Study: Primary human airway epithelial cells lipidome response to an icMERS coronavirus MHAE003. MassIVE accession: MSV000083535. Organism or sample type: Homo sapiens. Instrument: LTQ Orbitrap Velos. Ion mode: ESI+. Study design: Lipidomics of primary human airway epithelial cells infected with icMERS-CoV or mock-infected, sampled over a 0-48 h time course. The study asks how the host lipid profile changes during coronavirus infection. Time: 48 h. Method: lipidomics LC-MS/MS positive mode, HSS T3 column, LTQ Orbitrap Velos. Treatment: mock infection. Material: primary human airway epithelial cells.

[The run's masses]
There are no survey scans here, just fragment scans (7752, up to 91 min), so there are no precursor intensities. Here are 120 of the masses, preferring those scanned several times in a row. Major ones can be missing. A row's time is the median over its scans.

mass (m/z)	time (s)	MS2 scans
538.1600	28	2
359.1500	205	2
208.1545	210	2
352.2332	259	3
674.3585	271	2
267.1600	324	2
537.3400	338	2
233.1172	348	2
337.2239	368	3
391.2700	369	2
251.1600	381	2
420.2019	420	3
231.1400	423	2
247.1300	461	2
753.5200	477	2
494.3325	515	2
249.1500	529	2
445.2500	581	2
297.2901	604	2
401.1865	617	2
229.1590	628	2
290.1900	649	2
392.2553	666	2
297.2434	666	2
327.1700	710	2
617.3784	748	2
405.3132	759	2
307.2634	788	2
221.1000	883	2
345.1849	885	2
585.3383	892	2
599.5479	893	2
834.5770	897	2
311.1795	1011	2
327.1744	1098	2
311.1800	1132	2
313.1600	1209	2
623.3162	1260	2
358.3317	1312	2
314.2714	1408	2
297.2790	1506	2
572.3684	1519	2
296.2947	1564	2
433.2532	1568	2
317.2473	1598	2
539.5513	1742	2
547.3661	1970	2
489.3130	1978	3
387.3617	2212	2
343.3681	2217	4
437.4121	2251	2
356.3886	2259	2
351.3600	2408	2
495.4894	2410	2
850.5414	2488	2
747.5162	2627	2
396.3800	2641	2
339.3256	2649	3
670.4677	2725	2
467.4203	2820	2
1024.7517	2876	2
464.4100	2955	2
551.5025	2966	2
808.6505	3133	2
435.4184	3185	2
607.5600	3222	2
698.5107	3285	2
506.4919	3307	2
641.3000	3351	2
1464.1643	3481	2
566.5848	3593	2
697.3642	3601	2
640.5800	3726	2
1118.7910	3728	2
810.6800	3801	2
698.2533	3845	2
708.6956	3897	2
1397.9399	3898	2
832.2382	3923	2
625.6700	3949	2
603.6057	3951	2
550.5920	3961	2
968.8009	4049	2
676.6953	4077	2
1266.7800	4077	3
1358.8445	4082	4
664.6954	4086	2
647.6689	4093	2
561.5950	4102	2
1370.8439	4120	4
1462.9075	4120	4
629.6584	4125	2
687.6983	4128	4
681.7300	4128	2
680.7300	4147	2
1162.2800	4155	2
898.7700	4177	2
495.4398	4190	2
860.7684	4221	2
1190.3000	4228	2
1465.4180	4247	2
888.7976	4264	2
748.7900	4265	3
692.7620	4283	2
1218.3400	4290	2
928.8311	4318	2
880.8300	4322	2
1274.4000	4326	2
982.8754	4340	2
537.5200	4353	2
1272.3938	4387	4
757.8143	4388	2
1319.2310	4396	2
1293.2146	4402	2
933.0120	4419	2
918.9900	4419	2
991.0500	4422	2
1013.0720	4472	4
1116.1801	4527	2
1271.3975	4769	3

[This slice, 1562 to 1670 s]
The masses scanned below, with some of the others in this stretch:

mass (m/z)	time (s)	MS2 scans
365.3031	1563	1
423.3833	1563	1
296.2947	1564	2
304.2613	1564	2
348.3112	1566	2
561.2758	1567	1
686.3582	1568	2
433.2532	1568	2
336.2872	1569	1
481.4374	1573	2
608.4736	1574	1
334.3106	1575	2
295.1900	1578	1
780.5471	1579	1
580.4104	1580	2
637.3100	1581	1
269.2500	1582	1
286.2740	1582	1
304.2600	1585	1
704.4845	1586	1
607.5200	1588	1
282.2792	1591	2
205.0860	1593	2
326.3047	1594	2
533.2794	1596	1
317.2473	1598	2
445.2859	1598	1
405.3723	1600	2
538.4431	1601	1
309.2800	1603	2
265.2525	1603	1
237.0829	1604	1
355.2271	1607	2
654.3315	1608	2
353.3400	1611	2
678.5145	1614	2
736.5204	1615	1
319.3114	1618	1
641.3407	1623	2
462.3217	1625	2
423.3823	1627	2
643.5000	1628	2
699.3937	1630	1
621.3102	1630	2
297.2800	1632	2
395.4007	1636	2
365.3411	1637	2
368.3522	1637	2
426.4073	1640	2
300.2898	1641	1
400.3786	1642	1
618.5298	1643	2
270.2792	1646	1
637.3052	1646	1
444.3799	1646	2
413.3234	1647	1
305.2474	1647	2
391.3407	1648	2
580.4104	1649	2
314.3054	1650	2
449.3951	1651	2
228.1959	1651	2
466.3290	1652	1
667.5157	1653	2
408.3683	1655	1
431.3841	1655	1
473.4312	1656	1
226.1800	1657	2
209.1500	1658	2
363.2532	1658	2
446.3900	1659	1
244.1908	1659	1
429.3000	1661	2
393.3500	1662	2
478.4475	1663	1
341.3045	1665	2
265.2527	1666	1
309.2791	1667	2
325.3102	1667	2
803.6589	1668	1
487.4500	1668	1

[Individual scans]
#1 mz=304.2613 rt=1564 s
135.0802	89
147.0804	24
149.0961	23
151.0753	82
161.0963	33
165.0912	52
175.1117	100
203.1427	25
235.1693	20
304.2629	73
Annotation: Best ion formula, uncertain: C18H35NNaO+. Another ion of the same compound would help confirm this.

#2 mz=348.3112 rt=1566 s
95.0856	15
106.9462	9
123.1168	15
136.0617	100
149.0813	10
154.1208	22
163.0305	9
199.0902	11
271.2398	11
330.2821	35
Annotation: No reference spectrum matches. No confident formula. Small ions: 123.1168 C9H15+, 95.0856 C7H11+.

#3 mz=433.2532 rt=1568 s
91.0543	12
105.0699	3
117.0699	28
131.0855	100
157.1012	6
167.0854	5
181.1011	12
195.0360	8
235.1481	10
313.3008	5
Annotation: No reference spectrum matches. Tentative formulas, best first: C20H37N2O8+, score 0.18. Small ions: 157.1012 C12H13+, 131.0855 C10H11+, 117.0699 C9H9+, 91.0543 C7H7+.

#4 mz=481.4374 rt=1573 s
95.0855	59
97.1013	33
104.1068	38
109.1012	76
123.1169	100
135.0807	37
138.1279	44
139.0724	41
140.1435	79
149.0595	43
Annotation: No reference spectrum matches. No confident formula. Small ions: 140.1435 C9H18N+, 138.1279 C9H16N+, 135.0807 C9H11O+, 123.1169 C9H15+, 109.1012 C8H13+, 104.1068 C5H14NO+, 97.1013 C7H13+, 95.0855 C7H11+. Possible markers: 104.1068 (choline).

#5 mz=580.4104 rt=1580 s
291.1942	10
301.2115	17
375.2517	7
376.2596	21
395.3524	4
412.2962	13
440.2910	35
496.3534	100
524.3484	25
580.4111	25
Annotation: Best ion formula, uncertain: C35H54N3O4+. Confidence 0.61.
Peak assignments: 580.4111 precursor; 524.3484 C31H46N3O4+ (C4H8 lost); 496.3534 C30H46N3O3+ (C5H8O lost); 440.2910 C26H38N3O3+; 412.2962 C25H38N3O2+; 376.2596 C21H34N3O3+; 301.2115 C15H29N2O4+

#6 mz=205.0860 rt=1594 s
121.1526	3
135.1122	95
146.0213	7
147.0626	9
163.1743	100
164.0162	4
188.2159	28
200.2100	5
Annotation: Composition C12H13O3+; not identified further. A better scan would help confirm this. Much of the strong signal is not assigned to this ion.

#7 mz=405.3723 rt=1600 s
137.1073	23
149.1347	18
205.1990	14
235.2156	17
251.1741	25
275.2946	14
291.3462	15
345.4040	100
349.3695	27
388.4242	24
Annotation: Best ion formula, uncertain: C27H49O2+. A better scan would help confirm this. Much of the strong signal is not assigned to this ion.

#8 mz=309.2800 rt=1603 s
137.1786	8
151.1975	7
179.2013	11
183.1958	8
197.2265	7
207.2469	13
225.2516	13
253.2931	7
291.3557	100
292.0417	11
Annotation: Composition C20H37O2+; not identified further. A better scan would help confirm this. Much of the strong signal is not assigned to this ion.

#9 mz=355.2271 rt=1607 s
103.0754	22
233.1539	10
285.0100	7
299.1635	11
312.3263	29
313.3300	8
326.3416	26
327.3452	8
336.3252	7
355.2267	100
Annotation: Best ion formula, uncertain: C23H31O3+. A better scan would help confirm this.

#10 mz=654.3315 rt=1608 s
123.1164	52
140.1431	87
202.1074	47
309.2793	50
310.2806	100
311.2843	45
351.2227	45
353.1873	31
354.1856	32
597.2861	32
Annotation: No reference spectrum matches. No confident formula. Small ions: 140.1431 C9H18N+, 123.1164 C9H15+.

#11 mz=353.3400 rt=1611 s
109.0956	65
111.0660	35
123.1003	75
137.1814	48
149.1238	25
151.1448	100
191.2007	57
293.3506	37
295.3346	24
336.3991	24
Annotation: Composition C23H45O2+; not identified further. A better scan would help confirm this. Much of the strong signal is not assigned to this ion.

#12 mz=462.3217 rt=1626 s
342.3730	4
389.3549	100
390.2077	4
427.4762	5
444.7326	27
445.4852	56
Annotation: Best ion formula, uncertain: C27H44NO5+. A better scan would help confirm this. Much of the strong signal is not assigned to this ion.

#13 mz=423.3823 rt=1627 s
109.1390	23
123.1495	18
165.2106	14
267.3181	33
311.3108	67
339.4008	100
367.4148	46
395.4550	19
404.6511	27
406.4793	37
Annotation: Composition C27H51O3+; not identified further. A better scan would help confirm this. Much of the strong signal is not assigned to this ion.

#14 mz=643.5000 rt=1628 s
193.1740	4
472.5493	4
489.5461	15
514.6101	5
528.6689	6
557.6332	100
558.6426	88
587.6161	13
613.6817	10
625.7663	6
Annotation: Reads as inorganic or metal-containing ion. A better scan would help confirm this. Confidence 0.68.

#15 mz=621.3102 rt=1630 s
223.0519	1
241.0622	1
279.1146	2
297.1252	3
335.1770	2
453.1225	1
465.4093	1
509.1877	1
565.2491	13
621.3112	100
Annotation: Best ion formula, uncertain: C33H51O7P2+. Confidence 0.72.
Structure candidates for C33H50O7P2 [M+H]+, most likely first: CC(C)(C)c1ccc(OP2OCC3(CO2)COP(=O)(Oc2ccc(C(C)(C)C)cc2C(C)(C)C)OC3)c(C(C)(C)C)c1 (11%); CC(C)(C)c1ccc(OP2(=O)OCC3(CO2)COP(=O)(c2ccc(C(C)(C)C)cc2C(C)(C)C)OC3)c(C(C)(C)C)c1 (in silico) (3%); something else (86%)
Peak assignments: 621.3112 precursor; 565.2491 C29H43O7P2+ (C4H8 lost); 509.1877 C25H35O7P2+; 453.1225 C21H27O7P2+; 335.1770 C19H28O3P+; 297.1252 C15H22O4P+; 279.1146 C15H20O3P+; 241.0622 C11H14O4P+; 223.0519 C11H12O3P+

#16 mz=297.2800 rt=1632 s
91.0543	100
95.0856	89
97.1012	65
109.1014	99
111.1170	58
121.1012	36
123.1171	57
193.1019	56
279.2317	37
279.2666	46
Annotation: C19H37O2+; most likely C19H36O2 as [M+H]+. No structure assigned. Confidence 0.88.
Peak assignments: 279.2666 C19H35O+ (H2O lost); 123.1171 C9H15+; 121.1012 C9H13+; 111.1170 C8H15+; 109.1014 C8H13+; 97.1012 C7H13+; 95.0856 C7H11+; 91.0543 C7H7+

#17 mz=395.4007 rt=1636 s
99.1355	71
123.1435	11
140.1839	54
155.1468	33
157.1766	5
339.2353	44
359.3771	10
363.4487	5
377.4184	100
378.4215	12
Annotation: Best ion formula, uncertain: C25H51N2O+. A better scan would help confirm this. Much of the strong signal is not assigned to this ion.

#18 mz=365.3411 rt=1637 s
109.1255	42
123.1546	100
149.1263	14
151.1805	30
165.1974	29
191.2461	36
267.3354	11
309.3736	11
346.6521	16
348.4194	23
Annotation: Composition C24H45O2+; not identified further. A better scan would help confirm this. Much of the strong signal is not assigned to this ion.

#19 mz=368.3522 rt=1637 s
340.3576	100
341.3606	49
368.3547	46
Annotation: C23H46NO2+; most likely C23H45NO2 as [M+H]+. No structure assigned. Confidence 0.71.
Structure candidates for C23H45NO2 [M+H]+, most likely first: CCCCCCCCCCCCCCCCCCCCCC(=O)NC=O (in silico) (10%); something else (90%)
Peak assignments: 368.3547 precursor; 340.3576 C22H46NO+ (CO lost)

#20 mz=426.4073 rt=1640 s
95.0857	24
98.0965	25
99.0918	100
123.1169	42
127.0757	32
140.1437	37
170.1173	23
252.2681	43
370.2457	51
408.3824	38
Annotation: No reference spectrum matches. No confident formula. Small ions: 140.1437 C9H18N+, 127.0757 C7H11O2+, 123.1169 C9H15+, 99.0918 C5H11N2+, 98.0965 C6H12N+, 95.0857 C7H11+.

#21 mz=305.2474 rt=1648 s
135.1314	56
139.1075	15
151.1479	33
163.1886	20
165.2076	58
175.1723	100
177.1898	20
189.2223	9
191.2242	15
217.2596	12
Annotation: Composition C20H33O2+; not identified further. A better scan would help confirm this. Much of the strong signal is not assigned to this ion.

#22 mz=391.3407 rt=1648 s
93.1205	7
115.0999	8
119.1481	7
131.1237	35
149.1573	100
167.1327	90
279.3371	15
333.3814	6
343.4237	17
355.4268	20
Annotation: Composition C22H47O5+; not identified further. A better scan would help confirm this. Much of the strong signal is not assigned to this ion.

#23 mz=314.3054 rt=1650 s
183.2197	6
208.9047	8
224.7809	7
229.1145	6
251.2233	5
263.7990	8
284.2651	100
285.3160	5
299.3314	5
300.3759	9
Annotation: Best ion formula, uncertain: C19H40NO2+. Much of the strong signal is not assigned to this ion.

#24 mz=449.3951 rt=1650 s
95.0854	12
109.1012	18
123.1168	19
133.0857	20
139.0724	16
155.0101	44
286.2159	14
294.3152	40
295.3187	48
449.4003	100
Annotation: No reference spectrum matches. No confident formula. Small ions: 123.1168 C9H15+, 109.1012 C8H13+, 95.0854 C7H11+.

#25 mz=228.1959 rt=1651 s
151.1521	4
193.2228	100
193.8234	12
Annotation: Best ion formula, uncertain: C13H26NO2+. Much of the strong signal is not assigned to this ion.

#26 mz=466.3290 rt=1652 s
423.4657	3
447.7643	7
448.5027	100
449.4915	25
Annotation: Best ion formula, uncertain: C23H49NO6P+. A better scan would help confirm this. Much of the strong signal is not assigned to this ion.

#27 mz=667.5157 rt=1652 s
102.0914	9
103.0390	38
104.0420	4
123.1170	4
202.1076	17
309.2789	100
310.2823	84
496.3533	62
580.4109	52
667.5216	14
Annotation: Reads as inorganic or metal-containing ion. A better scan would help confirm this. Confidence 0.74.

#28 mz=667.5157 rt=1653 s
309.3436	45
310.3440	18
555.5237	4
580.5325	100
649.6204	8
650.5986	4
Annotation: Reads as inorganic or metal-containing ion. A better scan would help confirm this. Confidence 0.76.

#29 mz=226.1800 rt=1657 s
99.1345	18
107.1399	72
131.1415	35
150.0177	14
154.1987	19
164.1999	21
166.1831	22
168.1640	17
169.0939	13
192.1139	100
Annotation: Composition C13H24NO2+; not identified further. A better scan would help confirm this. Much of the strong signal is not assigned to this ion.

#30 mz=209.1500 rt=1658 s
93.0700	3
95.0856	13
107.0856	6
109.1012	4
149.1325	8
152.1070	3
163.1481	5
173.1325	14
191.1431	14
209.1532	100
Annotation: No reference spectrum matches. No confident formula.

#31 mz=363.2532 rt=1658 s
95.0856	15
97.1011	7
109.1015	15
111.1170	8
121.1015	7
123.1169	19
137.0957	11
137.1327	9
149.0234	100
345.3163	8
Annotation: C22H35O4+; most likely C22H34O4 as [M+H]+. No structure assigned. Confidence 0.90.
Peak assignments: 149.0234 C8H5O3+; 137.1327 C10H17+; 137.0957 C9H13O+; 123.1169 C9H15+; 121.1015 C9H13+; 111.1170 C8H15+; 109.1015 C8H13+; 97.1011 C7H13+; 95.0856 C7H11+

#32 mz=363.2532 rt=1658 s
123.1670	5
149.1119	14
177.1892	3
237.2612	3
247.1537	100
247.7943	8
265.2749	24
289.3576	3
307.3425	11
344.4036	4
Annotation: Composition C22H35O4+; not identified further. A better scan would help confirm this. Much of the strong signal is not assigned to this ion.

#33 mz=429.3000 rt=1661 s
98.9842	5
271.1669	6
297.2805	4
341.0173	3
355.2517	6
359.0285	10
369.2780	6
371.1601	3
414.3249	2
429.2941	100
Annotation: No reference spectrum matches. No confident formula. Neutral losses: C2H4O2 to 369.2780.

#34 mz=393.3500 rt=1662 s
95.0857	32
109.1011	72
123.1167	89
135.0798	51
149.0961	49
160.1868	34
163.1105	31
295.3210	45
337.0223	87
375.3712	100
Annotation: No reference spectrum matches. No confident formula. Small ions: 123.1167 C9H15+, 109.1011 C8H13+, 95.0857 C7H11+.

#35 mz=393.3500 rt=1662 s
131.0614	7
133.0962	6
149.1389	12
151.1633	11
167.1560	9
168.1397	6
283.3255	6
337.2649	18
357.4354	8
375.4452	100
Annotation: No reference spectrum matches. No confident formula. Small ions: 149.1389 C5H17N4O+, 133.0962 C5H13N2O2+.

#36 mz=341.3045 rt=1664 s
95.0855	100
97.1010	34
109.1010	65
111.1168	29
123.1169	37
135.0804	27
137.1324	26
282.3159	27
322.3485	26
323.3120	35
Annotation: C21H41O3+; most likely C21H40O3 as [M+H]+. No structure assigned. Confidence 0.75.
Peak assignments: 137.1324 C10H17+; 135.0804 C9H11O+; 123.1169 C9H15+; 111.1168 C8H15+; 109.1010 C8H13+; 97.1010 C7H13+; 95.0855 C7H11+

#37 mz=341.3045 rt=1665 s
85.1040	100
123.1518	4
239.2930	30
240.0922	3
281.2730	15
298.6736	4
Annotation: Composition C21H41O3+; not identified further. A better scan would help confirm this. Much of the strong signal is not assigned to this ion.

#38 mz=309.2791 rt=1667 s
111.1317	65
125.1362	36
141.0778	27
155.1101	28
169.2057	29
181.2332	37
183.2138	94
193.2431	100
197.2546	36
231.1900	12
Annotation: Best ion formula, uncertain: C20H37O2+. A better scan would help confirm this. Much of the strong signal is not assigned to this ion.

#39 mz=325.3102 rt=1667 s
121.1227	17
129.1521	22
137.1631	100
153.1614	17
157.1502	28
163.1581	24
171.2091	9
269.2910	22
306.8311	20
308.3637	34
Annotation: Composition C21H41O2+; not identified further. A better scan would help confirm this. Much of the strong signal is not assigned to this ion.

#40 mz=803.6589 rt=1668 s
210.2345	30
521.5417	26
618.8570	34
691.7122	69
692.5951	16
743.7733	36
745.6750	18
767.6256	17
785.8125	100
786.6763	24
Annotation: Best ion formula, uncertain: C44H92NaO10+. Another ion of the same compound would help confirm this. Much of the strong signal is not assigned to this ion.

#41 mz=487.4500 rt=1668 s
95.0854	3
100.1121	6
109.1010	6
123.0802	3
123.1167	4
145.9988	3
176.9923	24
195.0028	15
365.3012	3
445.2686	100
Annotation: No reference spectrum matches. No confident formula. Small ions: 109.1010 C8H13+, 100.1121 C6H14N+.

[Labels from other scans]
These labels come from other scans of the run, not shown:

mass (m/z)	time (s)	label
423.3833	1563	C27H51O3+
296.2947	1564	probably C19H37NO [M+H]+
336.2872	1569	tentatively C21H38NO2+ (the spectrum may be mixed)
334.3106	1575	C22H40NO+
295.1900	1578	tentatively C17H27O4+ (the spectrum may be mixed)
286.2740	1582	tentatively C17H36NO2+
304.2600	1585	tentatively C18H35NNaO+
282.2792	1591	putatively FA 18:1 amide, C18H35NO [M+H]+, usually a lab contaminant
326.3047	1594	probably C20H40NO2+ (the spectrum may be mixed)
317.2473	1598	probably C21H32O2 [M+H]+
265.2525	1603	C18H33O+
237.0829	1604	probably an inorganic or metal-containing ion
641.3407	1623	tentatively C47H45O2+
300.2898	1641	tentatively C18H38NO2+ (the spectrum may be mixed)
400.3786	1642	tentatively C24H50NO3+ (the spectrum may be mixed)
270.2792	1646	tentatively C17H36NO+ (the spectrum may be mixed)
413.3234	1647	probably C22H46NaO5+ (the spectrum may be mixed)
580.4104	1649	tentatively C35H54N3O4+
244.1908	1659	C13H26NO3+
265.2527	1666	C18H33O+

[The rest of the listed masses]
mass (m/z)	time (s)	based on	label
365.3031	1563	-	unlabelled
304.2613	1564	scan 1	tentatively C18H35NNaO+
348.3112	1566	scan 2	unlabelled
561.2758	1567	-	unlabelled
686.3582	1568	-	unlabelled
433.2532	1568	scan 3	unlabelled
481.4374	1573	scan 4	unlabelled
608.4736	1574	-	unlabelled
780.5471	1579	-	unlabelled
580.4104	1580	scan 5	tentatively C35H54N3O4+
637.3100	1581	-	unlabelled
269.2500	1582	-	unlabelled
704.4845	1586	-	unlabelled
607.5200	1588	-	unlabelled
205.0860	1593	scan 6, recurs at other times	probably C12H13O3+ (the spectrum may be mixed) (perhaps background, or a peak's tail)
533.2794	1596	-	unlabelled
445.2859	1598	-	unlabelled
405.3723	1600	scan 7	tentatively C27H49O2+ (the spectrum may be mixed)
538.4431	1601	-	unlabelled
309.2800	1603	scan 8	probably C20H37O2+ (the spectrum may be mixed)
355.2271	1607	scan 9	tentatively C23H31O3+
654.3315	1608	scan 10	unlabelled
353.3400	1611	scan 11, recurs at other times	probably C23H45O2+ (the spectrum may be mixed) (perhaps background, or a peak's tail)
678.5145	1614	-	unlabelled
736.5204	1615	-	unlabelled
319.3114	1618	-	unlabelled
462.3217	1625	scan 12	tentatively C27H44NO5+ (the spectrum may be mixed)
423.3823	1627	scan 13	probably C27H51O3+ (the spectrum may be mixed)
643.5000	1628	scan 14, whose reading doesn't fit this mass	unlabelled
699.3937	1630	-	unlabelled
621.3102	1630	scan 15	tentatively C33H51O7P2+
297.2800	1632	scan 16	probably C19H36O2 [M+H]+
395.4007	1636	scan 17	tentatively C25H51N2O+ (the spectrum may be mixed)
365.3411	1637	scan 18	probably C24H45O2+ (the spectrum may be mixed)
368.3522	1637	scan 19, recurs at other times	probably C23H45NO2 [M+H]+ (perhaps background, or a peak's tail)
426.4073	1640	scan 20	unlabelled
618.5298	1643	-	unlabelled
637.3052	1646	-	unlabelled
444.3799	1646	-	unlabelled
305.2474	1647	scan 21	probably C20H33O2+ (the spectrum may be mixed)
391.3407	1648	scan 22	probably C22H47O5+ (the spectrum may be mixed)
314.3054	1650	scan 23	tentatively C19H40NO2+ (the spectrum may be mixed)
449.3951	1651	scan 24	unlabelled
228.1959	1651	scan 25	tentatively C13H26NO2+ (the spectrum may be mixed)
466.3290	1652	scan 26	tentatively C23H49NO6P+ (the spectrum may be mixed)
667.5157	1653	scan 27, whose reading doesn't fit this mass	unlabelled
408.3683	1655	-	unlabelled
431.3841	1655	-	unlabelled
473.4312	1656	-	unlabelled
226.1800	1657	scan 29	probably C13H24NO2+ (the spectrum may be mixed)
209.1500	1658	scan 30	unlabelled
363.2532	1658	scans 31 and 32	probably C22H34O4 [M+H]+
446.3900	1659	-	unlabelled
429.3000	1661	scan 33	unlabelled
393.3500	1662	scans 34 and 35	unlabelled
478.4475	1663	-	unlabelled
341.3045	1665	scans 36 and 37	probably C21H40O3 [M+H]+
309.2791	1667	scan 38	tentatively C20H37O2+ (the spectrum may be mixed)
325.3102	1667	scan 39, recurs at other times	probably C21H41O2+ (the spectrum may be mixed) (perhaps background, or a peak's tail)
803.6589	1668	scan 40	tentatively C44H92NaO10+ (the spectrum may be mixed)
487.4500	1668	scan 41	unlabelled